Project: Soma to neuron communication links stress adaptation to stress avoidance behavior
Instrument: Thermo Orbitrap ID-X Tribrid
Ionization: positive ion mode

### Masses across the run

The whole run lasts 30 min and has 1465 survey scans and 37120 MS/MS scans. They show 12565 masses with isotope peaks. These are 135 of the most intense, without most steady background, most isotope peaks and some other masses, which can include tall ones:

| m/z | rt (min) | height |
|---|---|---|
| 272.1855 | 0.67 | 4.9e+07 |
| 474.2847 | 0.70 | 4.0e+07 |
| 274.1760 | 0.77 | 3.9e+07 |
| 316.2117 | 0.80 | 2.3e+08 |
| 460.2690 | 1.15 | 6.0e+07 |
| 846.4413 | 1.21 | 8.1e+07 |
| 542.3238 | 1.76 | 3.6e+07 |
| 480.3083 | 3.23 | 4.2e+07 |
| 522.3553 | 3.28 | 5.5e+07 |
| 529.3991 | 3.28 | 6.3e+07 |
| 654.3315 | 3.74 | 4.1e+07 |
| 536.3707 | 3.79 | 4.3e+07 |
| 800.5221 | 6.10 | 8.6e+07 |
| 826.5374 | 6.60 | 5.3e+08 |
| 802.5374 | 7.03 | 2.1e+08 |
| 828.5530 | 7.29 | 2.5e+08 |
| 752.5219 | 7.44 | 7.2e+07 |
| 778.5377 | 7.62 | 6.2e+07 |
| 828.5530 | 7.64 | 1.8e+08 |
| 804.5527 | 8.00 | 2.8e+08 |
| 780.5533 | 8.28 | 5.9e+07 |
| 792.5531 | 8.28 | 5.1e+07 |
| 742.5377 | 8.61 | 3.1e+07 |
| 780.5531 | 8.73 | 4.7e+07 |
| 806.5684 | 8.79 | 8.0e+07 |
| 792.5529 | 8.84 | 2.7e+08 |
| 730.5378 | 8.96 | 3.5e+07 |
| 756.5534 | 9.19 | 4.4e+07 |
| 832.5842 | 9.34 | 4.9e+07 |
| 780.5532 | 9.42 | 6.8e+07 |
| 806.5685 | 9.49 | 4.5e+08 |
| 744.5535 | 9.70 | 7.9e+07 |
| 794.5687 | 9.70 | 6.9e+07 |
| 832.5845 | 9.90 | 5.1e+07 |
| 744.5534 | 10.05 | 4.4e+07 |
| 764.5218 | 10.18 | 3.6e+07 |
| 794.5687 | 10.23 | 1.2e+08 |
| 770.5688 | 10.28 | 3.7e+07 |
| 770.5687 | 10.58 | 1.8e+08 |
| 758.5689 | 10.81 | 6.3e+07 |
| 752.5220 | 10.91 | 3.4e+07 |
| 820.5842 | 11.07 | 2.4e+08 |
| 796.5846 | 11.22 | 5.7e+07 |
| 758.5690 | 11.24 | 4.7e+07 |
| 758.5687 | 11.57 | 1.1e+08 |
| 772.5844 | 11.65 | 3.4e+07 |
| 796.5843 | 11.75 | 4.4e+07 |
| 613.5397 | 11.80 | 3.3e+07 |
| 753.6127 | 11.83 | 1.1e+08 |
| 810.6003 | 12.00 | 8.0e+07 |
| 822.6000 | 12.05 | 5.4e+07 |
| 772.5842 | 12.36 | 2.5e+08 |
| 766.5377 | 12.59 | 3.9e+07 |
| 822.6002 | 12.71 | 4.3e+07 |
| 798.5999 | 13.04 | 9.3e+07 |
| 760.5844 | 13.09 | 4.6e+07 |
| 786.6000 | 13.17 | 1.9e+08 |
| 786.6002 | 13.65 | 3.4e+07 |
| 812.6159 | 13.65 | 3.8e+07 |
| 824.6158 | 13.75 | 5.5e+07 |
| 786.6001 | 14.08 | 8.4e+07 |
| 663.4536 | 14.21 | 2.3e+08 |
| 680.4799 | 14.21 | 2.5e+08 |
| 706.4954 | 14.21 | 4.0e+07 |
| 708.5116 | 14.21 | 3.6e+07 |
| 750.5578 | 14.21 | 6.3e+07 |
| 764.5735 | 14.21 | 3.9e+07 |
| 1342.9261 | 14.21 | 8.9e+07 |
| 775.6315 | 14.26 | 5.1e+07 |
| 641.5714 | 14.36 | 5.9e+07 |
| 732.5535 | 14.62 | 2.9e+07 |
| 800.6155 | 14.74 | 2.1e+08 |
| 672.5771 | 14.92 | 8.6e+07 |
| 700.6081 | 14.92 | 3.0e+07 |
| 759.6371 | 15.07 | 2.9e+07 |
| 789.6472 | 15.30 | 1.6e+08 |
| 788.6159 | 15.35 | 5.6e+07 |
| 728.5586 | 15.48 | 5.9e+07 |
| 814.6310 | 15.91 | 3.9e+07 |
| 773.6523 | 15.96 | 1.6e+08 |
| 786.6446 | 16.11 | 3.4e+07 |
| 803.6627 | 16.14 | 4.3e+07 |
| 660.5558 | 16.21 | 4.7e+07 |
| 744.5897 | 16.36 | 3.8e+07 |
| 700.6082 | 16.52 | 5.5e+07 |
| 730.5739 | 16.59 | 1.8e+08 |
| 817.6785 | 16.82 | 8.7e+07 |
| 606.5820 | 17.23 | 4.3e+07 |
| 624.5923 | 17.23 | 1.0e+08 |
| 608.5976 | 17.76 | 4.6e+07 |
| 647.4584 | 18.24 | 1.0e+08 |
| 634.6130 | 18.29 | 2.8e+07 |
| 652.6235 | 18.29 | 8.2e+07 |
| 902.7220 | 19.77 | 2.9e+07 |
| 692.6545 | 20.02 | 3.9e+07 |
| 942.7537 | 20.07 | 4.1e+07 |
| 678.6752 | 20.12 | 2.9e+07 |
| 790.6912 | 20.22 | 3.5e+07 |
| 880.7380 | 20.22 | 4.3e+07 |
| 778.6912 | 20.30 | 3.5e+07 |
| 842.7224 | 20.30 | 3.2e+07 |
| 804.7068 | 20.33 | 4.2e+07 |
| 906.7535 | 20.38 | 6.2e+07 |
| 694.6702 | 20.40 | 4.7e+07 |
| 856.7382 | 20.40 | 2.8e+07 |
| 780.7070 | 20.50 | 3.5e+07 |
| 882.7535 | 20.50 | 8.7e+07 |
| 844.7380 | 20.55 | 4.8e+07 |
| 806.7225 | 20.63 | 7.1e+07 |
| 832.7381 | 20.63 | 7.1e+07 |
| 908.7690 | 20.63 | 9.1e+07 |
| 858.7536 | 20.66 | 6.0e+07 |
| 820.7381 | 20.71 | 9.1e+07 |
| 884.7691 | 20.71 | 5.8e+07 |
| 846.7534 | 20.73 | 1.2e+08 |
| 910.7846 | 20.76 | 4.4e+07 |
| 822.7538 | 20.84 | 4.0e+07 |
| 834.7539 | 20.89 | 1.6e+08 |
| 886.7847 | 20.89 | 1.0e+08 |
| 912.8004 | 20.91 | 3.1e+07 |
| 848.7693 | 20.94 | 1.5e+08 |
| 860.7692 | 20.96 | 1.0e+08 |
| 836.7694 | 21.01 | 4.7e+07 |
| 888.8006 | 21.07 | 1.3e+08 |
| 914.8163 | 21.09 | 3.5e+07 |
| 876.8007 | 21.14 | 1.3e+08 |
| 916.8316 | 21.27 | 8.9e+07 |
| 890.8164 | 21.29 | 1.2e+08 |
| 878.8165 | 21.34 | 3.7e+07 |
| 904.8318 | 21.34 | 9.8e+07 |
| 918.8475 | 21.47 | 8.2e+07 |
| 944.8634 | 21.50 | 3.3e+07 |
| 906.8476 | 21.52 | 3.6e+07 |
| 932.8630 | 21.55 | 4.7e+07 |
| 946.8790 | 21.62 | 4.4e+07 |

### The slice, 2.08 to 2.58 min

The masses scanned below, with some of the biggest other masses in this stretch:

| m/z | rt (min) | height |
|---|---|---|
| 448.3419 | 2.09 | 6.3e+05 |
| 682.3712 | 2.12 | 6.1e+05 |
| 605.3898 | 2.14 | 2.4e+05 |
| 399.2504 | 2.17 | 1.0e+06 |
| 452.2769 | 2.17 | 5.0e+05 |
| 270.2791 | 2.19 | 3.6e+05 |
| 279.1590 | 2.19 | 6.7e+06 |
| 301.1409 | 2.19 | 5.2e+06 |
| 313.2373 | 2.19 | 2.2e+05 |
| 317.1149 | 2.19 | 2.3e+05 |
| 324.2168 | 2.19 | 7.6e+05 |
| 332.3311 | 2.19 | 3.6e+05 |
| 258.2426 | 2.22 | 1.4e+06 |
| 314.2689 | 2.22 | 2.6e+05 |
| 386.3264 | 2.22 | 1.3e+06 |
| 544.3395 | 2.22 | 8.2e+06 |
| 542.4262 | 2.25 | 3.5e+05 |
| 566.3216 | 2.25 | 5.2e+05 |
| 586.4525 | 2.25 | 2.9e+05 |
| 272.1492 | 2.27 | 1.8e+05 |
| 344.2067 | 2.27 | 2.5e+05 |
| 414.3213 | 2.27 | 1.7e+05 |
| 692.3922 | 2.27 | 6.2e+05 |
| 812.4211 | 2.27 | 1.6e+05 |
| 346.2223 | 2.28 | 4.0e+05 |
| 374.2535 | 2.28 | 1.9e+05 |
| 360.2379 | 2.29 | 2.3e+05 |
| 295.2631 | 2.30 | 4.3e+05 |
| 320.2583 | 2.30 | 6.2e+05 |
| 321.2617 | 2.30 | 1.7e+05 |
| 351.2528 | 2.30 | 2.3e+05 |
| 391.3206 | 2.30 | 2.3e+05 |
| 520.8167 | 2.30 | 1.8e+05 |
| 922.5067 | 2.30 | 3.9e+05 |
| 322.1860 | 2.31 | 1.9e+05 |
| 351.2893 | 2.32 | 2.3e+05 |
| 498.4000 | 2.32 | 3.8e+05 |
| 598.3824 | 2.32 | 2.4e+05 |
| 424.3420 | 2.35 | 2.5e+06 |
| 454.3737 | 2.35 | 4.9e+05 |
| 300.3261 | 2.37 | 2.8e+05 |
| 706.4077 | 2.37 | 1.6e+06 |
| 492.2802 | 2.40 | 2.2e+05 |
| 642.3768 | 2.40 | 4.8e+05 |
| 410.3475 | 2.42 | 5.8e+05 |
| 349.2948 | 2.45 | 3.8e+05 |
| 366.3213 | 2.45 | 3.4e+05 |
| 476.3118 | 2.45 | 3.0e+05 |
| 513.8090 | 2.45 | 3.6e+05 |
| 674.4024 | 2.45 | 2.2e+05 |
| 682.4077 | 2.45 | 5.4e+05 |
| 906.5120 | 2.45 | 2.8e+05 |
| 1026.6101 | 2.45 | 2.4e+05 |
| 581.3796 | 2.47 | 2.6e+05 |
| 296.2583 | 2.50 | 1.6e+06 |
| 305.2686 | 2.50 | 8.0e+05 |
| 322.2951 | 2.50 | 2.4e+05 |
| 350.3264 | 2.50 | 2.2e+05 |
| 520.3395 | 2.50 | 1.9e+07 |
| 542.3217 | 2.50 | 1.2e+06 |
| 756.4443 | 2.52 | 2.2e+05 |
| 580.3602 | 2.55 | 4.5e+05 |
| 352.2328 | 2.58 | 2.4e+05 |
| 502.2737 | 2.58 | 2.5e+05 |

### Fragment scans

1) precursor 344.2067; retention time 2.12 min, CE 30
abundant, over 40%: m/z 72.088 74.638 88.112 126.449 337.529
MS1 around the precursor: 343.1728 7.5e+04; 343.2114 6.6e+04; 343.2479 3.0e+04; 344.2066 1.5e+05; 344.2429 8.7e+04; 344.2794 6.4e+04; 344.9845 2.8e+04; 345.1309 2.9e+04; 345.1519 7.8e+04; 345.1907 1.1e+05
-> Ion formula probably C17H30NO6+. Another ion of the same compound would help confirm this. Much of the strong signal is not assigned to this ion. The spectrum may be mixed.

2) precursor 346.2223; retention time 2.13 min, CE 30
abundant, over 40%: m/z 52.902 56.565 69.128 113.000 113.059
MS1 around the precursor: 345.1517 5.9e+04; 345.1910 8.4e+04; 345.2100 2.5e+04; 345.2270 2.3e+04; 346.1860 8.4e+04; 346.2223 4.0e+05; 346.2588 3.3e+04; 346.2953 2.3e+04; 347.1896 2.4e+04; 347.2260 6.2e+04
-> The ion is C17H32NO6+. A better scan would help confirm this. Much of the strong signal is not assigned to this ion.

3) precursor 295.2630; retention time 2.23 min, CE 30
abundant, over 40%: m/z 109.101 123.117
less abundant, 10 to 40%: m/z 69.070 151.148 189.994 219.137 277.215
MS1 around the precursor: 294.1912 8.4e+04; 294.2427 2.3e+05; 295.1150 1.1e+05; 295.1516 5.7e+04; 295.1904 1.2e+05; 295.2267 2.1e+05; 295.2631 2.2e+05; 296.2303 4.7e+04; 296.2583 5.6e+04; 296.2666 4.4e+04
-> The ion is C19H35O2+. Confidence 0.97.
Chance of each structure for C19H34O2 [M+H]+: [(10Z,12Z)-9-methylhexadeca-10,12-dienyl] acetate, CCCC=CC=CC(C)CCCCCCCCOC(C)=O 26%; methyl (2E,4E,6S)-4,6-dimethylhexadeca-2,4-dienoate, CCCCCCCCCCC(C)C=C(C)C=CC(=O)OC 5%; none of these 69%
Annotated peaks: 69.070: C5H9+; 109.101: C8H13+; 123.117: C9H15+; 151.148: C11H19+

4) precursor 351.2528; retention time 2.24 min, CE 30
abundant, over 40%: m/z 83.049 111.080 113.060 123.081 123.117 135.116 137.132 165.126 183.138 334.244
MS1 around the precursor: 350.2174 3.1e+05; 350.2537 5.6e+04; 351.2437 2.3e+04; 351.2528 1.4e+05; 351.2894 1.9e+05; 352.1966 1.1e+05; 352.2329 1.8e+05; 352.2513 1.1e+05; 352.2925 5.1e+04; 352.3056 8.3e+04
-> The ion is C21H35O4+. Confidence 0.97.
Chance of each structure for C21H34O4 [M+H]+: CCC1OC(=O)C(C)=CC(C)C(O)C(C)CC(C)C(=O)C(C)=CC1C 32%; none of these 68%
Annotated peaks: 83.049: C5H7O+; 111.080: C7H11O+; 113.060: C6H9O2+; 123.081: C8H11O+; 123.117: C9H15+; 135.116: C10H15+; 137.132: C10H17+; 165.126: C11H17O+; 183.138: C11H19O2+

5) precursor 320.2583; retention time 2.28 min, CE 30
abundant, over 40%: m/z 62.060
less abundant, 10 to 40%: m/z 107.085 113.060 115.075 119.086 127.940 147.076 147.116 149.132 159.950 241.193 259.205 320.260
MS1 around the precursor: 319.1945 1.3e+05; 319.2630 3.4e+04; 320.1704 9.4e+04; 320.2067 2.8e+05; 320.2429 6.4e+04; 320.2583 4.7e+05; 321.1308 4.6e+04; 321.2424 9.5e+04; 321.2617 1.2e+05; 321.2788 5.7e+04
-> N-acylethanolamine; NAE 18:4; C20H33NO2; [M+H]+. The chain is known only by its carbons and double bonds.
Annotated peaks: 62.060: C2H8NO+; 107.085: C8H11+; 113.060: C6H9O2+; 115.075: C6H11O2+; 119.086: C9H11+; 147.116: C11H15+; 149.132: C11H17+; 259.205: C18H27O+ (C2H7NO lost); 320.260: C20H34NO2+ (precursor)

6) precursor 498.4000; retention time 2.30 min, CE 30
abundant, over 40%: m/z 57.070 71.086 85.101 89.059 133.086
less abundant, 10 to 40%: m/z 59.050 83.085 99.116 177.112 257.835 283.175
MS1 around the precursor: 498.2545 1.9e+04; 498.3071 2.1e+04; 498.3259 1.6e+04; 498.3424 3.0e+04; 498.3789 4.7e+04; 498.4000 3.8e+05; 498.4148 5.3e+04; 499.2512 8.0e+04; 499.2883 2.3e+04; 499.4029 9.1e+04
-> Tentatively CCCCCCCCCCCOCCOCCOCCOCCOCCOCCOCCO or a related isomer (C25H52O8, [M+NH4]+). Confidence 0.52. Class: Organooxygen compounds.
Annotated peaks: 57.070: C4H9+; 59.050: C3H7O+; 71.086: C5H11+; 83.085: C6H11+; 85.101: C6H13+; 89.059: C4H9O2+; 99.116: C7H15+; 133.086: C6H13O3+; 177.112: C8H17O4+; 283.175: C12H27O7+

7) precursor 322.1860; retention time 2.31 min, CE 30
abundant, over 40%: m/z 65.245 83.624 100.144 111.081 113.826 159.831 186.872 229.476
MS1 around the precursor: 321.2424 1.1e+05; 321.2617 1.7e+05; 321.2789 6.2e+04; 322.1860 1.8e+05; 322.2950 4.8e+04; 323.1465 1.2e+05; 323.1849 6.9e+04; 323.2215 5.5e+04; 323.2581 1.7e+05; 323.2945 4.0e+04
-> Ion formula probably C14H28NO7+. Another ion of the same compound would help confirm this. Much of the strong signal is not assigned to this ion.

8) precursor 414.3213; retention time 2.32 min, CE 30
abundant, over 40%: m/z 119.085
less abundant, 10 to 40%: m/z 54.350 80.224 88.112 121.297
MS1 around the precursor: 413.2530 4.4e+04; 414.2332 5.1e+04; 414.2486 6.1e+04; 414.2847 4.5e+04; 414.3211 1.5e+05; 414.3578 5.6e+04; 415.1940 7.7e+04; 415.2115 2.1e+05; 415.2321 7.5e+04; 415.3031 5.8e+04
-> Ion formula probably C23H44NO5+. Confidence 0.77. The spectrum may be mixed.
Annotated peaks: 88.112: C5H14N+; 119.085: C9H11+

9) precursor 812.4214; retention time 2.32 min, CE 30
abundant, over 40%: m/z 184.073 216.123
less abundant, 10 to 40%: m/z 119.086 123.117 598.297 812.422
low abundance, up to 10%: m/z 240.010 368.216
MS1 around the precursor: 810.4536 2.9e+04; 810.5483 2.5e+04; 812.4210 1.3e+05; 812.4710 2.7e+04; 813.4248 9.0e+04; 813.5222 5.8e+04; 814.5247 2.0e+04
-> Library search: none. Formula: undetermined. Fragments with one fitting formula: 123.117 C9H15+, 119.086 C9H11+.

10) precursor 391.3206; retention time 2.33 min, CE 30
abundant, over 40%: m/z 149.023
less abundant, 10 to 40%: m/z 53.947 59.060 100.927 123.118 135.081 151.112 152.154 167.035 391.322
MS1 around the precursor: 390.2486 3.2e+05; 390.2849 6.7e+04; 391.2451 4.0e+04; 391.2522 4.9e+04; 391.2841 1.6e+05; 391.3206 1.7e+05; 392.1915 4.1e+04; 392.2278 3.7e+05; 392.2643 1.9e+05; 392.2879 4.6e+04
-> The ion is C25H43O3+. A better scan would help confirm this. The spectrum may be mixed.

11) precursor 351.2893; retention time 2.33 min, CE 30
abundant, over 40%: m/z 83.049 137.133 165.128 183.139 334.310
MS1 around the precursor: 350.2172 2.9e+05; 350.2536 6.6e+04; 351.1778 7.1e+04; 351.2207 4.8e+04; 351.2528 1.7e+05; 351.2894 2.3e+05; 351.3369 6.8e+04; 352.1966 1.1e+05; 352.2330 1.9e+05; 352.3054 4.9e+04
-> Ion formula probably C22H39O3+. Confidence 0.70. The spectrum may be mixed.
Chance of each structure for C22H38O3 [M+H]+: 3,4-Dimethyl-5-pentyl-2-furanundecanoic acid, CCCCCc1oc(CCCCCCCCCCC(=O)O)c(C)c1C 15%; none of these 85%
Annotated peaks: 83.049: C5H7O+; 137.133: C10H17+; 165.128: C11H17O+

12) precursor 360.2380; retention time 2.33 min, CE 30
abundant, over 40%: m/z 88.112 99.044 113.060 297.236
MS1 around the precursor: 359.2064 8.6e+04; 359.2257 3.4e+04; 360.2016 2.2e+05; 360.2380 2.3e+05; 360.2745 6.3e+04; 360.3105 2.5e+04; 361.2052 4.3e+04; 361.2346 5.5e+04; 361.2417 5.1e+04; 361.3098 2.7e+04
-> Ion formula probably C18H34NO6+. Confidence 0.70. The spectrum may be mixed.
Annotated peaks: 88.112: C5H14N+; 99.044: C5H7O2+; 113.060: C6H9O2+

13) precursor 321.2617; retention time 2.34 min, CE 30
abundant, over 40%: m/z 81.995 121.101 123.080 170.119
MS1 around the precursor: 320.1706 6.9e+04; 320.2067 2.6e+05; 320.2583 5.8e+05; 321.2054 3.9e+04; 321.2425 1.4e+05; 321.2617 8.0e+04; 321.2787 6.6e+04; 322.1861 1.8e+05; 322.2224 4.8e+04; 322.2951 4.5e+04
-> The ion is C20H34NO2+. What was isolated is the M+1 isotope of that ion. Confidence 0.93. The spectrum may be mixed.

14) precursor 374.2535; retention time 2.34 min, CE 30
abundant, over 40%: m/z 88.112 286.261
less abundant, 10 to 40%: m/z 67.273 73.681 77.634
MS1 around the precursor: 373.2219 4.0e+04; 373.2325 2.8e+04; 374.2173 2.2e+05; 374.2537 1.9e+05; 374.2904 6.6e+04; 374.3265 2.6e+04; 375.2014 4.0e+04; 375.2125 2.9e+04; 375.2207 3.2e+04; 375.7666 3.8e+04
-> Ion formula probably C19H36NO6+. A better scan would help confirm this. The spectrum may be mixed.

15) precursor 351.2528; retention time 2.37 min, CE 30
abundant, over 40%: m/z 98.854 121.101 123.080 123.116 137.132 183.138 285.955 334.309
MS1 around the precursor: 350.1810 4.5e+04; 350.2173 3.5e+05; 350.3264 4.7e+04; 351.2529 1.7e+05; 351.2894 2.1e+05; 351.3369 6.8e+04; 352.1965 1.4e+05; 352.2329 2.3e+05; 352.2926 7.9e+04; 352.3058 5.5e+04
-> Ion formula probably C21H35O4+. Confidence 0.74. The spectrum may be mixed.
Chance of each structure for C21H34O4 [M+H]+: CC1CCC(C(C)C)C2(C1)OCCC(CC1CC=CC(CC=O)O1)O2 11%; COCC1(O)CCC2C1=CC1(C)CCC(C(C)C)=C1C(O)C(O)C2C 4%; none of these 85%
Annotated peaks: 121.101: C9H13+; 123.080: C8H11O+; 123.116: C9H15+; 137.132: C10H17+; 183.138: C11H19O2+

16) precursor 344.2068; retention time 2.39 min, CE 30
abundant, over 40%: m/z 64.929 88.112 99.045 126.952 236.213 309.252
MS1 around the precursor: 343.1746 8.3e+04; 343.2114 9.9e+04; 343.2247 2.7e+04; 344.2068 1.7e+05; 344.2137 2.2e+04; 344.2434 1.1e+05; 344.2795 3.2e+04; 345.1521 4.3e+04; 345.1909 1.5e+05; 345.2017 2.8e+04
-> The ion is C17H30NO6+. Another ion of the same compound would help confirm this. Much of the strong signal is not assigned to this ion. The spectrum may be mixed.

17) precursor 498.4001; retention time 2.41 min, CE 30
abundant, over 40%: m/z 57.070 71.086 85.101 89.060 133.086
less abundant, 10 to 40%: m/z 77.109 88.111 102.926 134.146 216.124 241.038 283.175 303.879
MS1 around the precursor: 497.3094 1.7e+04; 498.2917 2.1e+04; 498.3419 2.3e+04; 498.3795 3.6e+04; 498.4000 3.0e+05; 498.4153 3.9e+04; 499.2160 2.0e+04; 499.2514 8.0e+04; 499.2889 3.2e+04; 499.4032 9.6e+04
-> Ion formula probably C25H56NO8+. Confidence 0.85. Class: Organooxygen compounds.
Annotated peaks: 57.070: C4H9+; 71.086: C5H11+; 85.101: C6H13+; 89.060: C4H9O2+; 133.086: C6H13O3+; 283.175: C12H27O7+

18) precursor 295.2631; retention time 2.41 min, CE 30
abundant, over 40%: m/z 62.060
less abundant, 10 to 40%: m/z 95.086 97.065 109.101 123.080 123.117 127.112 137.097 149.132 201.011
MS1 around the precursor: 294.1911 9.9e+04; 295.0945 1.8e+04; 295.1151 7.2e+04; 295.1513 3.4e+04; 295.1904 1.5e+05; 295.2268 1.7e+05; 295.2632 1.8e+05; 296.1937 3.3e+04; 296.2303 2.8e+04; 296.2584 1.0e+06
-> The ion is C19H35O2+. Confidence 0.92. The spectrum may be mixed.
Annotated peaks: 95.086: C7H11+; 97.065: C6H9O+; 109.101: C8H13+; 123.080: C8H11O+; 123.117: C9H15+; 127.112: C8H15O+; 149.132: C11H17+

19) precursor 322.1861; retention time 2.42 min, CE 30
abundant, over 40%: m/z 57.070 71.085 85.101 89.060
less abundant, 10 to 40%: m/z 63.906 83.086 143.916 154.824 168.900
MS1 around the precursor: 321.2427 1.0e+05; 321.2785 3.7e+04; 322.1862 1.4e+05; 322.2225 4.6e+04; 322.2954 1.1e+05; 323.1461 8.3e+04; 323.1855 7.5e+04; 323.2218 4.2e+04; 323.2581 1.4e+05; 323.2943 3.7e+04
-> Ion formula probably C14H28NO7+. Another ion of the same compound would help confirm this. Confidence 0.77. The spectrum may be mixed.
Annotated peaks: 57.070: C4H9+; 71.085: C5H11+; 83.086: C6H11+; 85.101: C6H13+; 89.060: C4H9O2+

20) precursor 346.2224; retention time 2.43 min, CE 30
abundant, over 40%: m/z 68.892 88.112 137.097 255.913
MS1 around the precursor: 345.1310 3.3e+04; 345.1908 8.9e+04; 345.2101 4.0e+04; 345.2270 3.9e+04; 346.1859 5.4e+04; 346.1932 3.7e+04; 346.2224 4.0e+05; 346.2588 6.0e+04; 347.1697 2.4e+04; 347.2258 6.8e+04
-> Ion formula probably C17H32NO6+. A better scan would help confirm this.

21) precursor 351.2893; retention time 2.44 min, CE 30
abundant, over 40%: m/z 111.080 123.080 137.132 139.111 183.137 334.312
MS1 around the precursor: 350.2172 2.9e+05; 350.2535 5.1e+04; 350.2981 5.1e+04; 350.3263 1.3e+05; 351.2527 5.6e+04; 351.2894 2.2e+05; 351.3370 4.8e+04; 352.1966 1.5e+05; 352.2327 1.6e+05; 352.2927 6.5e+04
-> Ion formula probably C22H39O3+. Confidence 0.79.
Chance of each structure for C22H38O3 [M+H]+: 3,4-Dimethyl-5-pentyl-2-furanundecanoic acid, CCCCCc1oc(CCCCCCCCCCC(=O)O)c(C)c1C 46%; 4-hydroxy-6-heptadecylpyran-2-one, CCCCCCCCCCCCCCCCCc1cc(O)cc(=O)o1 6%; none of these 48%
Annotated peaks: 111.080: C7H11O+; 123.080: C8H11O+; 137.132: C10H17+; 139.111: C9H15O+; 183.137: C11H19O2+

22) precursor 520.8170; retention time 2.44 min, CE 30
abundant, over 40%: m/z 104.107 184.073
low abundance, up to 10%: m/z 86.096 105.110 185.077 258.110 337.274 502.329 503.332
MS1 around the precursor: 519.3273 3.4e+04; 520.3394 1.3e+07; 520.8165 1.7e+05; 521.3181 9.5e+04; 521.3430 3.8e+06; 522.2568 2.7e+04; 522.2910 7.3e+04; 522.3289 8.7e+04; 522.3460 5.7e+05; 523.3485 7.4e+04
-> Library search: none. Formula: undetermined. Fragments with one fitting formula: 104.107 C5H14NO+, 86.096 C5H12N+. Often a marker: 104.107 (choline); isomers are possible. The spectrum may be mixed.

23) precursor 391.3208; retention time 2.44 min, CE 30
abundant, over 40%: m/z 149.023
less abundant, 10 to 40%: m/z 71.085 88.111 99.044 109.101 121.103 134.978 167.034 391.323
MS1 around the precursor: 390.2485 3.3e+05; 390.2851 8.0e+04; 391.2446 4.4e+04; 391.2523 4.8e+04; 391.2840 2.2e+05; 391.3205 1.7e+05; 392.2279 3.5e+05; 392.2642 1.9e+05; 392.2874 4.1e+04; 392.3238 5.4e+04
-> The ion is C25H43O3+. A better scan would help confirm this. The spectrum may be mixed.

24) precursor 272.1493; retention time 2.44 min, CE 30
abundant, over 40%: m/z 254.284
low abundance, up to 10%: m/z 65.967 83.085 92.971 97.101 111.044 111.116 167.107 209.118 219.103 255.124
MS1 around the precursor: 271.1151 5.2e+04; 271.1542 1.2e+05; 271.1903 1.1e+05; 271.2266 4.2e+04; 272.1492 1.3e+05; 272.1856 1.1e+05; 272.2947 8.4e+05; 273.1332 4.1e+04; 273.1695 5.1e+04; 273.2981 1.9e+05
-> Ion formula probably C13H22NO5+. A better scan would help confirm this. Much of the strong signal is not assigned to this ion. The spectrum may be mixed.

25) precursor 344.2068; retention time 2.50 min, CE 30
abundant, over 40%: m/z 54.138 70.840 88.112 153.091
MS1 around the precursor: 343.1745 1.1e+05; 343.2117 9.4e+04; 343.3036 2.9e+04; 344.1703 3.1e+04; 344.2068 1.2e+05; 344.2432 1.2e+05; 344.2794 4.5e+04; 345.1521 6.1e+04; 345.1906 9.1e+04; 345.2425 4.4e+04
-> Ion formula probably C17H30NO6+. Another ion of the same compound would help confirm this. Confidence 0.63. The spectrum may be mixed.
Annotated peaks: 88.112: C5H14N+; 153.091: C9H13O2+

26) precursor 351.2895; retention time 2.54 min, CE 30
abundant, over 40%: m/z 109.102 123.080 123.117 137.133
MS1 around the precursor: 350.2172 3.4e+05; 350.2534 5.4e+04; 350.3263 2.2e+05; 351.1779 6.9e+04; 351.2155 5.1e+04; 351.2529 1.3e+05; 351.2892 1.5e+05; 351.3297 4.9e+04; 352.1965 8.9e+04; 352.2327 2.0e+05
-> Ion formula probably C22H39O3+. A better scan would help confirm this. Confidence 0.87. The spectrum may be mixed.
Chance of each structure for C22H38O3 [M+H]+: CC(=O)OCC1C(C)CCC2C1(C)CCC1C(C)(C)C(O)CCC12C 9%; CCC1CC(C)CCC1(C)C1CCC2(C)C(CCC23OCCO3)C1O 4%; CC(=O)OCCC1(C)CCC2C3(C)CCC(O)C(C)(C)C3CCC21C 3%; none of these 84%
Annotated peaks: 109.102: C8H13+; 123.080: C8H11O+; 123.117: C9H15+; 137.133: C10H17+

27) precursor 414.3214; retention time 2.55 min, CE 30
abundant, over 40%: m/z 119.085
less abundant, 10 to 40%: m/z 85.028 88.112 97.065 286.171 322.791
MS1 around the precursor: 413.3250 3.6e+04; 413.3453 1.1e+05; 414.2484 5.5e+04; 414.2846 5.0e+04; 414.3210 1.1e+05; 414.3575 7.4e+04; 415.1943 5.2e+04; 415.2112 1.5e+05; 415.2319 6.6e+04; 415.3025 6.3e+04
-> Ion formula probably C23H44NO5+. A better scan would help confirm this. Confidence 0.87. The spectrum may be mixed.
Annotated peaks: 85.028: C4H5O2+; 88.112: C5H14N+; 97.065: C6H9O+; 119.085: C9H11+

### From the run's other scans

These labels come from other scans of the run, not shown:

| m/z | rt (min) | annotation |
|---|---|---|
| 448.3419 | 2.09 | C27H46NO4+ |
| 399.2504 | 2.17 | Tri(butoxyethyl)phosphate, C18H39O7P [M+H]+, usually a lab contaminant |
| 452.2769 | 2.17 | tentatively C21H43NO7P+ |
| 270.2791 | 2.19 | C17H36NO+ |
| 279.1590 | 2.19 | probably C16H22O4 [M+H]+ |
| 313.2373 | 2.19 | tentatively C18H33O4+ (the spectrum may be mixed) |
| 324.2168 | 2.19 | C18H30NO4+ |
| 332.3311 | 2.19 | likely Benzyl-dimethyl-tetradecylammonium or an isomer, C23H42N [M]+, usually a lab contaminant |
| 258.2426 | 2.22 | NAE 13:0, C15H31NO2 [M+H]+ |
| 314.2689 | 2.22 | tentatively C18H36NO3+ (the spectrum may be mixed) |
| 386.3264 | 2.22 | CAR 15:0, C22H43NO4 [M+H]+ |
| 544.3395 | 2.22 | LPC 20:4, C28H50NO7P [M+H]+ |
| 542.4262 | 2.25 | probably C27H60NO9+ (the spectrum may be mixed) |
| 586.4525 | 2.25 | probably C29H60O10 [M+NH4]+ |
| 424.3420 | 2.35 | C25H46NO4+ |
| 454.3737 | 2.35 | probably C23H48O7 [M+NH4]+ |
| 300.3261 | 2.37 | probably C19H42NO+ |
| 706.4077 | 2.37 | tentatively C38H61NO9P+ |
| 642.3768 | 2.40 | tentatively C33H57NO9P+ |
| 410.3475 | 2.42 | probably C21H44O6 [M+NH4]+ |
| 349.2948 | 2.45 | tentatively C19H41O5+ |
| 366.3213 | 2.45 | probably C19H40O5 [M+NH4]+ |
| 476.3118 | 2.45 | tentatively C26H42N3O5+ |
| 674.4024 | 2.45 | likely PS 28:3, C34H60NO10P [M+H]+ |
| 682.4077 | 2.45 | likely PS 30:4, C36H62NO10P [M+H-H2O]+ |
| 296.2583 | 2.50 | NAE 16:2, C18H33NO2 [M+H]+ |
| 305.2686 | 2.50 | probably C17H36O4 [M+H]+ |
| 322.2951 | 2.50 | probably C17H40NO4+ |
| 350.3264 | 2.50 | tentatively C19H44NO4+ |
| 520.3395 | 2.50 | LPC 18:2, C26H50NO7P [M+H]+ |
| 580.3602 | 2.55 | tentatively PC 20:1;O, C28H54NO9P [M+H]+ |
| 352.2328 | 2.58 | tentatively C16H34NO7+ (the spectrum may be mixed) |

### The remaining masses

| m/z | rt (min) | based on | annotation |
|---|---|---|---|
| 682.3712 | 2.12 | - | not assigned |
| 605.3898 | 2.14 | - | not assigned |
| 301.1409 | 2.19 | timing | probably [M+Na]+ of the molecule that gives 279.1590 (C16H22O4) |
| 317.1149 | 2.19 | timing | probably [M+K]+ of the molecule that gives 279.1590 (C16H22O4) |
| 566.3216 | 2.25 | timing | probably [M+Na]+ of the molecule that gives 544.3395 (LPC 20:4) |
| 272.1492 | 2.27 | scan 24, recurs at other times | tentatively C13H22NO5+ (the spectrum may be mixed) (perhaps background, or a peak's tail) |
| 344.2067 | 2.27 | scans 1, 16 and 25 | tentatively C17H30NO6+ (the spectrum may be mixed) |
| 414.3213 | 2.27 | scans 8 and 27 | tentatively C23H44NO5+ (the spectrum may be mixed) |
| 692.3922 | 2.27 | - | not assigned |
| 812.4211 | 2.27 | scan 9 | not assigned |
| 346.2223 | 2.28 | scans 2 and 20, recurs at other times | probably C17H32NO6+ (the spectrum may be mixed) (perhaps background, or a peak's tail) |
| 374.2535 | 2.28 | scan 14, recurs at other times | tentatively C19H36NO6+ (the spectrum may be mixed) (perhaps background, or a peak's tail) |
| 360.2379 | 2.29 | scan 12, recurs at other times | tentatively C18H34NO6+ (the spectrum may be mixed) (perhaps background, or a peak's tail) |
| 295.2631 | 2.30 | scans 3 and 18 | C19H35O2+ |
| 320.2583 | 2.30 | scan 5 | NAE 18:4, C20H33NO2 [M+H]+ |
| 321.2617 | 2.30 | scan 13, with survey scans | probably an isotope peak of 320.2583 |
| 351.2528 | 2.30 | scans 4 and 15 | C21H35O4+ |
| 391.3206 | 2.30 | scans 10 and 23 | probably C25H43O3+ (the spectrum may be mixed) |
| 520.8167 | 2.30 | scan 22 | not assigned |
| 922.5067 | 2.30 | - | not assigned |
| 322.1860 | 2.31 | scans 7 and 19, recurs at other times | tentatively C14H28NO7+ (the spectrum may be mixed) (perhaps background, or a peak's tail) |
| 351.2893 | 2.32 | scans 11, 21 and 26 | tentatively C22H39O3+ (the spectrum may be mixed) |
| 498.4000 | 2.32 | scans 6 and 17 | tentatively CCCCCCCCCCCOCCOCCOCCOCCOCCOCCOCCO or an isomer, C25H52O8 [M+NH4]+, usually a lab contaminant |
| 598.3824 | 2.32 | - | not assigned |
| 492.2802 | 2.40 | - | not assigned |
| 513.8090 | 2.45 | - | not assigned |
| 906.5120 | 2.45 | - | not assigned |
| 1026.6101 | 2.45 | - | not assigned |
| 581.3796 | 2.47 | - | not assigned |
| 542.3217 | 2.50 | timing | probably [M+Na]+ of the molecule that gives 520.3395 (LPC 18:2) |
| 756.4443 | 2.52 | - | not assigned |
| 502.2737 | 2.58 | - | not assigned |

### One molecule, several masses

- At 2.19 min, 3 masses probably come from one molecule, C16H22O4: 279.1590 [M+H]+, 301.1409 [M+Na]+ and 317.1149 [M+K]+.
- At 2.22 min, 2 masses probably come from one molecule, LPC 20:4 (C28H50NO7P): 544.3395 [M+H]+ and 566.3216 [M+Na]+.
- At 2.50 min, 2 masses probably come from one molecule, LPC 18:2 (C26H50NO7P): 520.3395 [M+H]+ and 542.3217 [M+Na]+.